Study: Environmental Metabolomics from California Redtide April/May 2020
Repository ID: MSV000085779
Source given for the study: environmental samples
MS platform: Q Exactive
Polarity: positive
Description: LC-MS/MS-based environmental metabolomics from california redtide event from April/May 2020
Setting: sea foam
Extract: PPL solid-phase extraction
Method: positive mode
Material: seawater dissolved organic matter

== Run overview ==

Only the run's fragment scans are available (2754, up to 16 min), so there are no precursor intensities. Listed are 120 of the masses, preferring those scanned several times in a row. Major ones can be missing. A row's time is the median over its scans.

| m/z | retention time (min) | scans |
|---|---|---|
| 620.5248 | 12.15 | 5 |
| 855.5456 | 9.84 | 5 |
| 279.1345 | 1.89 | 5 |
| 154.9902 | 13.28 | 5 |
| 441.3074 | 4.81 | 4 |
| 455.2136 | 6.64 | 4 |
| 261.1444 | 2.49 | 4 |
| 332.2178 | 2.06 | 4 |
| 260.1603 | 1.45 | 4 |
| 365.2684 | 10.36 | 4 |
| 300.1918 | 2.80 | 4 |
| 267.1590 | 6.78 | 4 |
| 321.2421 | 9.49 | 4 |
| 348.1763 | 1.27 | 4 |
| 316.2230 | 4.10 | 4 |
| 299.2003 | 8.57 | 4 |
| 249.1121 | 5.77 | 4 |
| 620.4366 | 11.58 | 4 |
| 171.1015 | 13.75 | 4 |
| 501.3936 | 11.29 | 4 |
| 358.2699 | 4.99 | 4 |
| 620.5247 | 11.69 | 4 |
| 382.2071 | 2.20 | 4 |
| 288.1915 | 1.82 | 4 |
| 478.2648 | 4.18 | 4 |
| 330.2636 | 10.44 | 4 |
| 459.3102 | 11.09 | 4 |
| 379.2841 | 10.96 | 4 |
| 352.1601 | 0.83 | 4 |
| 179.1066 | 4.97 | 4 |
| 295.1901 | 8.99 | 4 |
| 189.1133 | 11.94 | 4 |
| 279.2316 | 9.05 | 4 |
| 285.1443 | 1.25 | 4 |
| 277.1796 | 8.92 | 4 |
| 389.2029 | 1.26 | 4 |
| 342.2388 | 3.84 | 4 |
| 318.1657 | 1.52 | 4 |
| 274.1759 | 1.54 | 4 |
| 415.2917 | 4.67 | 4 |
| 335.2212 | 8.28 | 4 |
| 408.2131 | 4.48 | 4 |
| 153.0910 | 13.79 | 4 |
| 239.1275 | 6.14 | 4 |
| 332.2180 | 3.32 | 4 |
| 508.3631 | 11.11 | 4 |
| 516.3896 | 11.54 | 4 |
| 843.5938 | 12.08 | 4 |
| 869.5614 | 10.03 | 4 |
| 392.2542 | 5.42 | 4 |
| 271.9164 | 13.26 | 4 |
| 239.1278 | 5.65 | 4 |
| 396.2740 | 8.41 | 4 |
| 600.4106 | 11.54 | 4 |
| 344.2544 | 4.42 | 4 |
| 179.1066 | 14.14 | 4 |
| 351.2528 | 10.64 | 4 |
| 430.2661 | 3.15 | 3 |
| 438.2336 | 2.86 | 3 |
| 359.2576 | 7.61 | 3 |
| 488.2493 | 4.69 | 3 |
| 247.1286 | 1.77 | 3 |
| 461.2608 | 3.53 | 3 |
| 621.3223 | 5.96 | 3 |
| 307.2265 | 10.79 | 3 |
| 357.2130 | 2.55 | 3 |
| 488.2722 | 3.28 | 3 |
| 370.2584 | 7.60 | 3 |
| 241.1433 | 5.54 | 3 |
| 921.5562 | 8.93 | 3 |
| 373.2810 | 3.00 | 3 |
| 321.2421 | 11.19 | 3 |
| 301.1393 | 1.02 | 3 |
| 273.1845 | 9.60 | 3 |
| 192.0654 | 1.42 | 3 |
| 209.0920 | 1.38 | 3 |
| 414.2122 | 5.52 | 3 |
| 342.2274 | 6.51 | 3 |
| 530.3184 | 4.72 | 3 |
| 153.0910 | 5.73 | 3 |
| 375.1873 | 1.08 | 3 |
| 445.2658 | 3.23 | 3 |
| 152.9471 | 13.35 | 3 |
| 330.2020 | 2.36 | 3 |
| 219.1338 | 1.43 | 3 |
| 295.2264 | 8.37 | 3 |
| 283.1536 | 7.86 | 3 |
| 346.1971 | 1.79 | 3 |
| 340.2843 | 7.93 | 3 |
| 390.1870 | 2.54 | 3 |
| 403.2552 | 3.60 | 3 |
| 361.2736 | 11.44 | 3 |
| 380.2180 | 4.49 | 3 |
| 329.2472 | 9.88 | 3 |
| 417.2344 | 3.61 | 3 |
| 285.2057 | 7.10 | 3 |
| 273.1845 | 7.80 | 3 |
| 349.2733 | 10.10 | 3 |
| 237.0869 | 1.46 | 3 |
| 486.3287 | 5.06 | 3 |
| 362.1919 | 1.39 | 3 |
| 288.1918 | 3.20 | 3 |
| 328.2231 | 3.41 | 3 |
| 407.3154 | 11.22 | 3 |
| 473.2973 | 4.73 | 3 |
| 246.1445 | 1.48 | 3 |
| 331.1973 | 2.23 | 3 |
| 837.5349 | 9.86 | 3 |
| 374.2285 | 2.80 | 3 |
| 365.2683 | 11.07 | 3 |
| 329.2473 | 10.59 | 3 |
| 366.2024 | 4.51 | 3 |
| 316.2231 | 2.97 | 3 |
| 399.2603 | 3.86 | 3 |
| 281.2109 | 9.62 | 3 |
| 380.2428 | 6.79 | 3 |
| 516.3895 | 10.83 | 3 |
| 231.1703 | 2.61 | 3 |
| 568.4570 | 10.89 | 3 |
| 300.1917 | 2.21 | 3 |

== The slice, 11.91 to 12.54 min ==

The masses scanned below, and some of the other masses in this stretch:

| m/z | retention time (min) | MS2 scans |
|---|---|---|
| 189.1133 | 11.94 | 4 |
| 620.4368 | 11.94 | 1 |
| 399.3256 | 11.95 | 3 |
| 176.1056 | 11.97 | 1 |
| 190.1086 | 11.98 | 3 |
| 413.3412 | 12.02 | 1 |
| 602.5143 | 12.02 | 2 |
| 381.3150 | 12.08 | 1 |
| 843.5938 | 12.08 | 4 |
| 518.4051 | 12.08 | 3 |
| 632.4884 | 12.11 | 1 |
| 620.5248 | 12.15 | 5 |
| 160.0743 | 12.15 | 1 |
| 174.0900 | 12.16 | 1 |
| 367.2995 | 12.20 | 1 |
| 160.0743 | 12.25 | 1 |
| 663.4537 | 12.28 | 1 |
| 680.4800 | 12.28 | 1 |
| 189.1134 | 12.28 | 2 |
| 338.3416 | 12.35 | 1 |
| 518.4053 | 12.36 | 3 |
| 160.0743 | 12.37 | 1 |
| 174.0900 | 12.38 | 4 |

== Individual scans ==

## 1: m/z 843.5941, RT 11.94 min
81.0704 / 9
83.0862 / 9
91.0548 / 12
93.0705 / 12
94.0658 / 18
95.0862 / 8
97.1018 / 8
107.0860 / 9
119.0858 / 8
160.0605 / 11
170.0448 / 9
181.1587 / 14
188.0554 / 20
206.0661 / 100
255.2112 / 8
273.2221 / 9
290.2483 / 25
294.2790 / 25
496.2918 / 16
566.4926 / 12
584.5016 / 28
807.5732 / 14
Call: Precursor loses 2 H2O to 807.5732. Low-mass fragments fit 170.0448 C7H8NO4+, 160.0605 C6H10NO4+, 119.0858 C9H11+, 107.0860 C8H11+, 97.1018 C7H13+, 95.0862 C7H11+, 94.0658 C6H8N+, 91.0548 C7H7+, 81.0704 C6H9+. Formula: undetermined. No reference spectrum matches.

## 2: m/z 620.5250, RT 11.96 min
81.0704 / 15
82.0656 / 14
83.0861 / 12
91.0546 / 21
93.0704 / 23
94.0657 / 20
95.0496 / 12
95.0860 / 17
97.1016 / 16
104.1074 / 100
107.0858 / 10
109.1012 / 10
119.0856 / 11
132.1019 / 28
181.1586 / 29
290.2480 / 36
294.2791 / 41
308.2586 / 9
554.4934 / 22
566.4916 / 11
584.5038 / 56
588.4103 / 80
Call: Tentatively the lipid Cer 38:4;O4 (C38H69NO5, [M+H]+).
Fragment ions:
  m/z 584.5038 C38H66NO3+ (2 H2O lost)
  m/z 554.4934 C37H64NO2+
  m/z 308.2586 C19H34NO2+
  m/z 294.2791 C19H36NO+
  m/z 290.2480 C19H32NO+
  m/z 181.1586 C12H21O+
  m/z 132.1019 C6H14NO2+
  m/z 119.0856 C9H11+
  m/z 109.1012 C8H13+
  m/z 107.0858 C8H11+
  m/z 104.1074 C5H14NO+
  m/z 97.1016 C7H13+
  m/z 95.0860 C7H11+
  m/z 95.0496 C6H7O+
  m/z 94.0657 C6H8N+
  m/z 93.0704 C7H9+
  m/z 91.0546 C7H7+
  m/z 83.0861 C6H11+
  m/z 82.0656 C5H8N+
  m/z 81.0704 C6H9+

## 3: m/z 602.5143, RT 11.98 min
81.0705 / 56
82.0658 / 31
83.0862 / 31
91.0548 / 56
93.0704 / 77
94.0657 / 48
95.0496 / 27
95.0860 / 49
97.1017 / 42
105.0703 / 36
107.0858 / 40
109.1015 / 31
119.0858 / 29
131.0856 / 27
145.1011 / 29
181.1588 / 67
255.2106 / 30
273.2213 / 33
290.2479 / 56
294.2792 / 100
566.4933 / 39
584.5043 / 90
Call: Best ion formula, uncertain: C38H68NO4+.
Fragment ions:
  m/z 584.5043 C38H66NO3+ (H2O lost)
  m/z 566.4933 C38H64NO2+ (2 H2O lost)
  m/z 294.2792 C19H36NO+
  m/z 290.2479 C19H32NO+
  m/z 273.2213 C19H29O+
  m/z 255.2106 C19H27+
  m/z 181.1588 C12H21O+
  m/z 119.0858 C9H11+
  m/z 109.1015 C8H13+
  m/z 107.0858 C8H11+
  m/z 105.0703 C8H9+
  m/z 97.1017 C7H13+
  m/z 95.0860 C7H11+
  m/z 95.0496 C6H7O+
  m/z 94.0657 C6H8N+
  m/z 93.0704 C7H9+
  m/z 91.0548 C7H7+
  m/z 83.0862 C6H11+
  m/z 82.0658 C5H8N+
  m/z 81.0705 C6H9+

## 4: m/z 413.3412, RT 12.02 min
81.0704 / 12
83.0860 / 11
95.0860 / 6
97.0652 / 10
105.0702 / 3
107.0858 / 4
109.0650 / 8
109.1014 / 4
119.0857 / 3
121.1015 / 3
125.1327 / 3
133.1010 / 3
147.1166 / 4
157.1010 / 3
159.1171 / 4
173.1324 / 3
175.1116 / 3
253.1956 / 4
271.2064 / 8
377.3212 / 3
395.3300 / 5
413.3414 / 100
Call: Likely formula C28H44O2 ([M+H]+, ion C28H45O2+). Likely class: Steroids and steroid derivatives.
Fragment ions:
  m/z 413.3414 C28H45O2+ (precursor)
  m/z 377.3212 C28H41+ (2 H2O lost)
  m/z 271.2064 C19H27O+ (C9H18O lost)
  m/z 253.1956 C19H25+ (C9H20O2 lost)
  m/z 175.1116 C12H15O+
  m/z 173.1324 C13H17+
  m/z 159.1171 C12H15+
  m/z 157.1010 C12H13+
  m/z 147.1166 C11H15+
  m/z 125.1327 C9H17+
  m/z 119.0857 C9H11+
  m/z 109.1014 C8H13+
  m/z 109.0650 C7H9O+
  m/z 107.0858 C8H11+
  m/z 105.0702 C8H9+
  m/z 97.0652 C6H9O+
  m/z 95.0860 C7H11+
  m/z 83.0860 C6H11+
  m/z 81.0704 C6H9+

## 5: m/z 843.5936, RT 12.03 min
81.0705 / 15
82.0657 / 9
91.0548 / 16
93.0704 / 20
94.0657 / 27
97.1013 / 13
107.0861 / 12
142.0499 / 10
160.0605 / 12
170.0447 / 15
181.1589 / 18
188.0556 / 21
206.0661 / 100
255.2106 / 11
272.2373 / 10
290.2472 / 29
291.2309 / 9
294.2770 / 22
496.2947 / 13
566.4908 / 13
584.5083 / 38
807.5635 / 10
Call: Low-mass fragments fit 160.0605 C6H10NO4+, 142.0499 C6H8NO3+, 107.0861 C8H11+, 97.1013 C7H13+, 94.0657 C6H8N+, 93.0704 C7H9+, 91.0548 C7H7+, 82.0657 C5H8N+. Possible markers: 91.0548 (benzyl or tropylium). Formula: undetermined. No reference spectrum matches.

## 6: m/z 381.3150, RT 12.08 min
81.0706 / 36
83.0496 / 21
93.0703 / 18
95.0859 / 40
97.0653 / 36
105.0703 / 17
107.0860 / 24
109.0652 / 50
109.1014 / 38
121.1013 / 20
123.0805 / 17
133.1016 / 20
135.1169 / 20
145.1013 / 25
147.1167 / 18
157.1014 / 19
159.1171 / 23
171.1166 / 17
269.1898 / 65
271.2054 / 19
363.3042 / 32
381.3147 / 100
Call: The ion is C27H41O+. Likely class: Steroids and steroid derivatives.
Fragment ions:
  m/z 381.3147 C27H41O+ (precursor)
  m/z 363.3042 C27H39+ (H2O lost)
  m/z 271.2054 C19H27O+ (C8H14 lost)
  m/z 269.1898 C19H25O+ (C8H16 lost)
  m/z 171.1166 C13H15+
  m/z 159.1171 C12H15+
  m/z 157.1014 C12H13+
  m/z 147.1167 C11H15+
  m/z 135.1169 C10H15+
  m/z 109.1014 C8H13+
  m/z 109.0652 C7H9O+
  m/z 107.0860 C8H11+
  m/z 105.0703 C8H9+
  m/z 97.0653 C6H9O+
  m/z 95.0859 C7H11+
  m/z 93.0703 C7H9+
  m/z 83.0496 C5H7O+
  m/z 81.0706 C6H9+

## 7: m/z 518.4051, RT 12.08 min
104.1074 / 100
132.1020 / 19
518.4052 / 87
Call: [M+H]+ of C28H55NO7; a weak lead is LDGCC 18:0, CCCCCCCCCCCCCCCCCC(=O)OCC(O)COC(OCC[N+](C)(C)C)C(=O)[O-] or something close to it.
Fragment ions:
  m/z 518.4052 C28H56NO7+ (precursor)
  m/z 132.1020 C6H14NO2+
  m/z 104.1074 C5H14NO+

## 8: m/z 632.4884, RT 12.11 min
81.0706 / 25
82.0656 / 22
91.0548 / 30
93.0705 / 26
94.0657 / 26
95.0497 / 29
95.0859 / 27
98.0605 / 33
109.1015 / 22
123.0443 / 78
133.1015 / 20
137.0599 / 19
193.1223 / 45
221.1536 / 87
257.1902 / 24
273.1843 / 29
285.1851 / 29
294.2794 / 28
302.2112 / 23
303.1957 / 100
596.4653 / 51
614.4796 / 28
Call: The ion is C38H66NO6+.
Fragment ions:
  m/z 614.4796 C38H64NO5+ (H2O lost)
  m/z 303.1957 C19H27O3+
  m/z 302.2112 C19H28NO2+
  m/z 294.2794 C19H36NO+
  m/z 285.1851 C19H25O2+
  m/z 273.1843 C18H25O2+
  m/z 257.1902 C18H25O+
  m/z 221.1536 C14H21O2+
  m/z 193.1223 C12H17O2+
  m/z 137.0599 C8H9O2+
  m/z 123.0443 C7H7O2+
  m/z 109.1015 C8H13+
  m/z 98.0605 C5H8NO+
  m/z 95.0859 C7H11+
  m/z 95.0497 C6H7O+
  m/z 94.0657 C6H8N+
  m/z 93.0705 C7H9+
  m/z 91.0548 C7H7+
  m/z 82.0656 C5H8N+
  m/z 81.0706 C6H9+

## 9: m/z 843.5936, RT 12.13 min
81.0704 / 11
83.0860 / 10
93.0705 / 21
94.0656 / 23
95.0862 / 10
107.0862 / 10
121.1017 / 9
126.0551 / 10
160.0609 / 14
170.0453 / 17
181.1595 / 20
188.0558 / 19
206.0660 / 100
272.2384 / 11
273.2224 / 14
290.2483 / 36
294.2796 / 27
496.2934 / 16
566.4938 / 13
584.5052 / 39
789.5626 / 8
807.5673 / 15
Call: Low-mass fragments fit 170.0453 C7H8NO4+, 160.0609 C6H10NO4+, 126.0551 C6H8NO2+, 107.0862 C8H11+, 94.0656 C6H8N+, 93.0705 C7H9+, 83.0860 C6H11+, 81.0704 C6H9+. Formula: undetermined. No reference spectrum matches.

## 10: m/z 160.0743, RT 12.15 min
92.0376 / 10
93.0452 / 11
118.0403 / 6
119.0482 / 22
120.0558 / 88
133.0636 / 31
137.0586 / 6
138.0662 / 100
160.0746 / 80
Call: Precursor loses HCN to 133.0636. Low-mass fragments fit 120.0558 C6H6N3+, 118.0403 C6H4N3+, 93.0452 C5H5N2+. Formula: undetermined. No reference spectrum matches.

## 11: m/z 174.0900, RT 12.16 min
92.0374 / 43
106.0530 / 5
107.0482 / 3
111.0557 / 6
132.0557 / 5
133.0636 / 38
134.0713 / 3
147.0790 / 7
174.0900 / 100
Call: Precursor loses HCN to 147.0790. Low-mass fragments fit 134.0713 C7H8N3+, 132.0557 C7H6N3+. Formula: undetermined. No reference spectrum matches.

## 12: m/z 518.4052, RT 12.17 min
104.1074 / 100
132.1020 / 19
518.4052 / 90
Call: [M+H]+ of C28H55NO7; a weak lead is LDGCC 18:0, CCCCCCCCCCCCCCCCCC(=O)OCC(O)COC(OCC[N+](C)(C)C)C(=O)[O-] or something close to it.
Fragment ions:
  m/z 518.4052 C28H56NO7+ (precursor)
  m/z 132.1020 C6H14NO2+
  m/z 104.1074 C5H14NO+

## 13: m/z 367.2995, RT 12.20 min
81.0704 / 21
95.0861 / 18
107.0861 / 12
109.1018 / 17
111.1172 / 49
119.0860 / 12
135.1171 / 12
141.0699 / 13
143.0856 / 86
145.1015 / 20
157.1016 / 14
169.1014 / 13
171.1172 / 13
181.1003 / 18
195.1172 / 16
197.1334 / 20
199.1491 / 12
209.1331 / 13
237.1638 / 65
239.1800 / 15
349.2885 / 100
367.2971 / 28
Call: Likely formula C26H42O3 ([M+H-2H2O]+, ion C26H39O+). Likely class: Steroids and steroid derivatives.
Fragment ions:
  m/z 367.2971 C26H39O+ (precursor)
  m/z 349.2885 C26H37+ (H2O lost)
  m/z 239.1800 C18H23+ (C8H16O lost)
  m/z 237.1638 C18H21+ (C8H18O lost)
  m/z 209.1331 C16H17+ (C10H22O lost)
  m/z 199.1491 C15H19+ (C11H20O lost)
  m/z 197.1334 C15H17+ (C11H22O lost)
  m/z 195.1172 C15H15+ (C11H24O lost)
  m/z 171.1172 C13H15+ (C13H24O lost)
  m/z 169.1014 C13H13+ (C13H26O lost)
  m/z 157.1016 C12H13+
  m/z 143.0856 C11H11+
  m/z 141.0699 C11H9+
  m/z 135.1171 C10H15+
  m/z 119.0860 C9H11+
  m/z 111.1172 C8H15+
  m/z 109.1018 C8H13+
  m/z 107.0861 C8H11+
  m/z 95.0861 C7H11+
  m/z 81.0704 C6H9+

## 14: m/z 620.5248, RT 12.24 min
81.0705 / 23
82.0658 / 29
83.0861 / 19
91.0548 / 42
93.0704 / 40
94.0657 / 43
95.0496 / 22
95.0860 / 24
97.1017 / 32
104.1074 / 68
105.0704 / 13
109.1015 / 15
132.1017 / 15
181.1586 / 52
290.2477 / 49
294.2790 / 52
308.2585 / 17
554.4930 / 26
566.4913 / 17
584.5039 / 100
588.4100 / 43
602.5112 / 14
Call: Tentatively the lipid Cer 38:4;O4 (C38H69NO5, [M+H]+).
Fragment ions:
  m/z 584.5039 C38H66NO3+ (2 H2O lost)
  m/z 554.4930 C37H64NO2+
  m/z 308.2585 C19H34NO2+
  m/z 294.2790 C19H36NO+
  m/z 290.2477 C19H32NO+
  m/z 181.1586 C12H21O+
  m/z 132.1017 C6H14NO2+
  m/z 109.1015 C8H13+
  m/z 105.0704 C8H9+
  m/z 104.1074 C5H14NO+
  m/z 97.1017 C7H13+
  m/z 95.0860 C7H11+
  m/z 95.0496 C6H7O+
  m/z 94.0657 C6H8N+
  m/z 93.0704 C7H9+
  m/z 91.0548 C7H7+
  m/z 83.0861 C6H11+
  m/z 82.0658 C5H8N+
  m/z 81.0705 C6H9+

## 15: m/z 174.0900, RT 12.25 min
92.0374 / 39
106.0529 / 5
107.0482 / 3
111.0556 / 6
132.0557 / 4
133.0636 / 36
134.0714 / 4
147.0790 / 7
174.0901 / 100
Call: Precursor loses HCN to 147.0790. Low-mass fragments fit 134.0714 C7H8N3+, 132.0557 C7H6N3+. Formula: undetermined. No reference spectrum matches.

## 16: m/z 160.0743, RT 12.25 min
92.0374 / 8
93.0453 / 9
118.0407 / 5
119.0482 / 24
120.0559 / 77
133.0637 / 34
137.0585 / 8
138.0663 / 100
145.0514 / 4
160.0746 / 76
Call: Precursor loses HCN to 133.0637. Low-mass fragments fit 120.0559 C6H6N3+, 93.0453 C5H5N2+. Formula: undetermined. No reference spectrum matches.

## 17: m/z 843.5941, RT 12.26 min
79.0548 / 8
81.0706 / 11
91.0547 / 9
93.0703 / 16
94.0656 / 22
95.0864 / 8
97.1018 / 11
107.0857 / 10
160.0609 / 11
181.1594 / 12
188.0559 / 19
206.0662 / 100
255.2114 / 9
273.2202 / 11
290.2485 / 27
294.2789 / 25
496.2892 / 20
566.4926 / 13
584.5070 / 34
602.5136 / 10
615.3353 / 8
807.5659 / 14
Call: Low-mass fragments fit 160.0609 C6H10NO4+, 107.0857 C8H11+, 94.0656 C6H8N+, 93.0703 C7H9+, 91.0547 C7H7+, 79.0548 C6H7+. Formula: undetermined. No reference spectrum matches.

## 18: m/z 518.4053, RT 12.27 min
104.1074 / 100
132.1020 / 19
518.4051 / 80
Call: [M+H]+ of C28H55NO7; a weak lead is LDGCC 18:0, CCCCCCCCCCCCCCCCCC(=O)OCC(O)COC(OCC[N+](C)(C)C)C(=O)[O-] or something close to it.
Fragment ions:
  m/z 518.4051 C28H56NO7+ (precursor)
  m/z 132.1020 C6H14NO2+
  m/z 104.1074 C5H14NO+

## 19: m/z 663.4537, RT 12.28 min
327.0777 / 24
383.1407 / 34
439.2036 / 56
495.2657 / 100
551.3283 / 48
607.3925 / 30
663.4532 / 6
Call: Tris(2,4-di-tert-butylphenyl)phosphate, C42H63O4P, [M+H]+, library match (level 2). SMILES CC(C)(C)c1ccc(OP(=O)(Oc2ccc(C(C)(C)C)cc2C(C)(C)C)Oc2ccc(C(C)(C)C)cc2C(C)(C)C)c(C(C)(C)C)c1. Belongs to Organic phosphoric acids and derivatives.
Fragment ions:
  m/z 663.4532 C42H64O4P+ (precursor)
  m/z 607.3925 C38H56O4P+ (C4H8 lost)
  m/z 551.3283 C34H48O4P+ (C8H16 lost)
  m/z 495.2657 C30H40O4P+ (C12H24 lost)
  m/z 439.2036 C26H32O4P+
  m/z 383.1407 C22H24O4P+

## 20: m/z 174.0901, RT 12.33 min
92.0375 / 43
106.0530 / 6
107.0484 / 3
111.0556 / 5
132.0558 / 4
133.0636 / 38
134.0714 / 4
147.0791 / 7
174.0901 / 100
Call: Precursor loses HCN to 147.0791. Low-mass fragments fit 134.0714 C7H8N3+, 132.0558 C7H6N3+. Formula: undetermined. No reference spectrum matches.

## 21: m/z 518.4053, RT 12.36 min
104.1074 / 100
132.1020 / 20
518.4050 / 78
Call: [M+H]+ of C28H55NO7; a weak lead is LDGCC 18:0, CCCCCCCCCCCCCCCCCC(=O)OCC(O)COC(OCC[N+](C)(C)C)C(=O)[O-] or something close to it.
Fragment ions:
  m/z 518.4050 C28H56NO7+ (precursor)
  m/z 132.1020 C6H14NO2+
  m/z 104.1074 C5H14NO+

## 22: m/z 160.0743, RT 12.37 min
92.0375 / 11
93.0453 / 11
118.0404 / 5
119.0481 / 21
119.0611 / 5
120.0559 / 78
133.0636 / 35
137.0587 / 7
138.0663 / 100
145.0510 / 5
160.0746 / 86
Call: Precursor loses HCN to 133.0636. Low-mass fragments fit 120.0559 C6H6N3+, 118.0404 C6H4N3+, 93.0453 C5H5N2+. Formula: undetermined. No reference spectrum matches.

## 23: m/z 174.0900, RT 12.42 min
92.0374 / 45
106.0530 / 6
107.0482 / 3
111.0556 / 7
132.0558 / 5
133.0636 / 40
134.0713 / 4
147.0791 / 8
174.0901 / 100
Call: Precursor loses HCN to 147.0791. Low-mass fragments fit 134.0713 C7H8N3+, 132.0558 C7H6N3+. Formula: undetermined. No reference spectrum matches.

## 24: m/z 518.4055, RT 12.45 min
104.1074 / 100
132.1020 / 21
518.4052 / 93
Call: [M+H]+ of C28H55NO7; a weak lead is LDGCC 18:0, CCCCCCCCCCCCCCCCCC(=O)OCC(O)COC(OCC[N+](C)(C)C)C(=O)[O-] or something close to it.
Fragment ions:
  m/z 518.4052 C28H56NO7+ (precursor)
  m/z 132.1020 C6H14NO2+
  m/z 104.1074 C5H14NO+

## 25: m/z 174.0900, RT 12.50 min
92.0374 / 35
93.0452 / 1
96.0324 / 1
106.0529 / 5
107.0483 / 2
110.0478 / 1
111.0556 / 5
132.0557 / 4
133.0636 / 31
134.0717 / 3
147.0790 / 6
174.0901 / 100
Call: Precursor loses HCN to 147.0790. Low-mass fragments fit 134.0717 C7H8N3+, 132.0557 C7H6N3+. Formula: undetermined. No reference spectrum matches.

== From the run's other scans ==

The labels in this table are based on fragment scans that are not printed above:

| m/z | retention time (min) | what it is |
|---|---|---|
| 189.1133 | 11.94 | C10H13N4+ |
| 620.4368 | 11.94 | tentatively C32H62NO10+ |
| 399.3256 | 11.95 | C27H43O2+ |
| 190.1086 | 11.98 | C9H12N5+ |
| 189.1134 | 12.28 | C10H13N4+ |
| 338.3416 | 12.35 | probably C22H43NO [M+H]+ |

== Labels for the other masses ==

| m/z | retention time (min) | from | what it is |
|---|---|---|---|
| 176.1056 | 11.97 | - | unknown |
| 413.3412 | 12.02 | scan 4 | probably C28H44O2 [M+H]+ |
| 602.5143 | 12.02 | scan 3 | tentatively C38H68NO4+ |
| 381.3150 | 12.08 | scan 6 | C27H41O+ |
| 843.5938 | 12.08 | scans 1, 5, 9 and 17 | unknown |
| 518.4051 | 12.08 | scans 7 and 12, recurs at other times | tentatively LDGCC 18:0 or an isomer, C28H55NO7 [M+H]+ (perhaps background, or a peak's tail) |
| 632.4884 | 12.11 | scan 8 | C38H66NO6+ |
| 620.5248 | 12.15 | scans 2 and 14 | tentatively Cer 38:4;O4, C38H69NO5 [M+H]+ |
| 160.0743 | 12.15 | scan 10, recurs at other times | unknown (perhaps background, or a peak's tail) |
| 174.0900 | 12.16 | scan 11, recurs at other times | unknown (perhaps background, or a peak's tail) |
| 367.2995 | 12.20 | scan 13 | probably C26H42O3 [M+H-2H2O]+ |
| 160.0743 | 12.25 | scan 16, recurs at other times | unknown (perhaps background, or a peak's tail) |
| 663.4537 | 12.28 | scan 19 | putatively Tris(2,4-di-tert-butylphenyl)phosphate, C42H63O4P [M+H]+, usually a lab contaminant |
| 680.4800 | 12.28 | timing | probably [M+NH4]+ of the molecule that gives 663.4537 (putatively Tris(2,4-di-tert-butylphenyl)phosphate), usually a lab contaminant |
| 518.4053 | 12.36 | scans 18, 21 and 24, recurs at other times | tentatively LDGCC 18:0 or an isomer, C28H55NO7 [M+H]+ (perhaps background, or a peak's tail) |
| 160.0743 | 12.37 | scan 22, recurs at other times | unknown (perhaps background, or a peak's tail) |
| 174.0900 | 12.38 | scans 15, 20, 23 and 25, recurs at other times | unknown (perhaps background, or a peak's tail) |

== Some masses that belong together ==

- At 12.28 min, 2 masses probably come from one molecule, putatively Tris(2,4-di-tert-butylphenyl)phosphate (C42H63O4P), usually a lab contaminant: 663.4537 [M+H]+ and 680.4800 [M+NH4]+.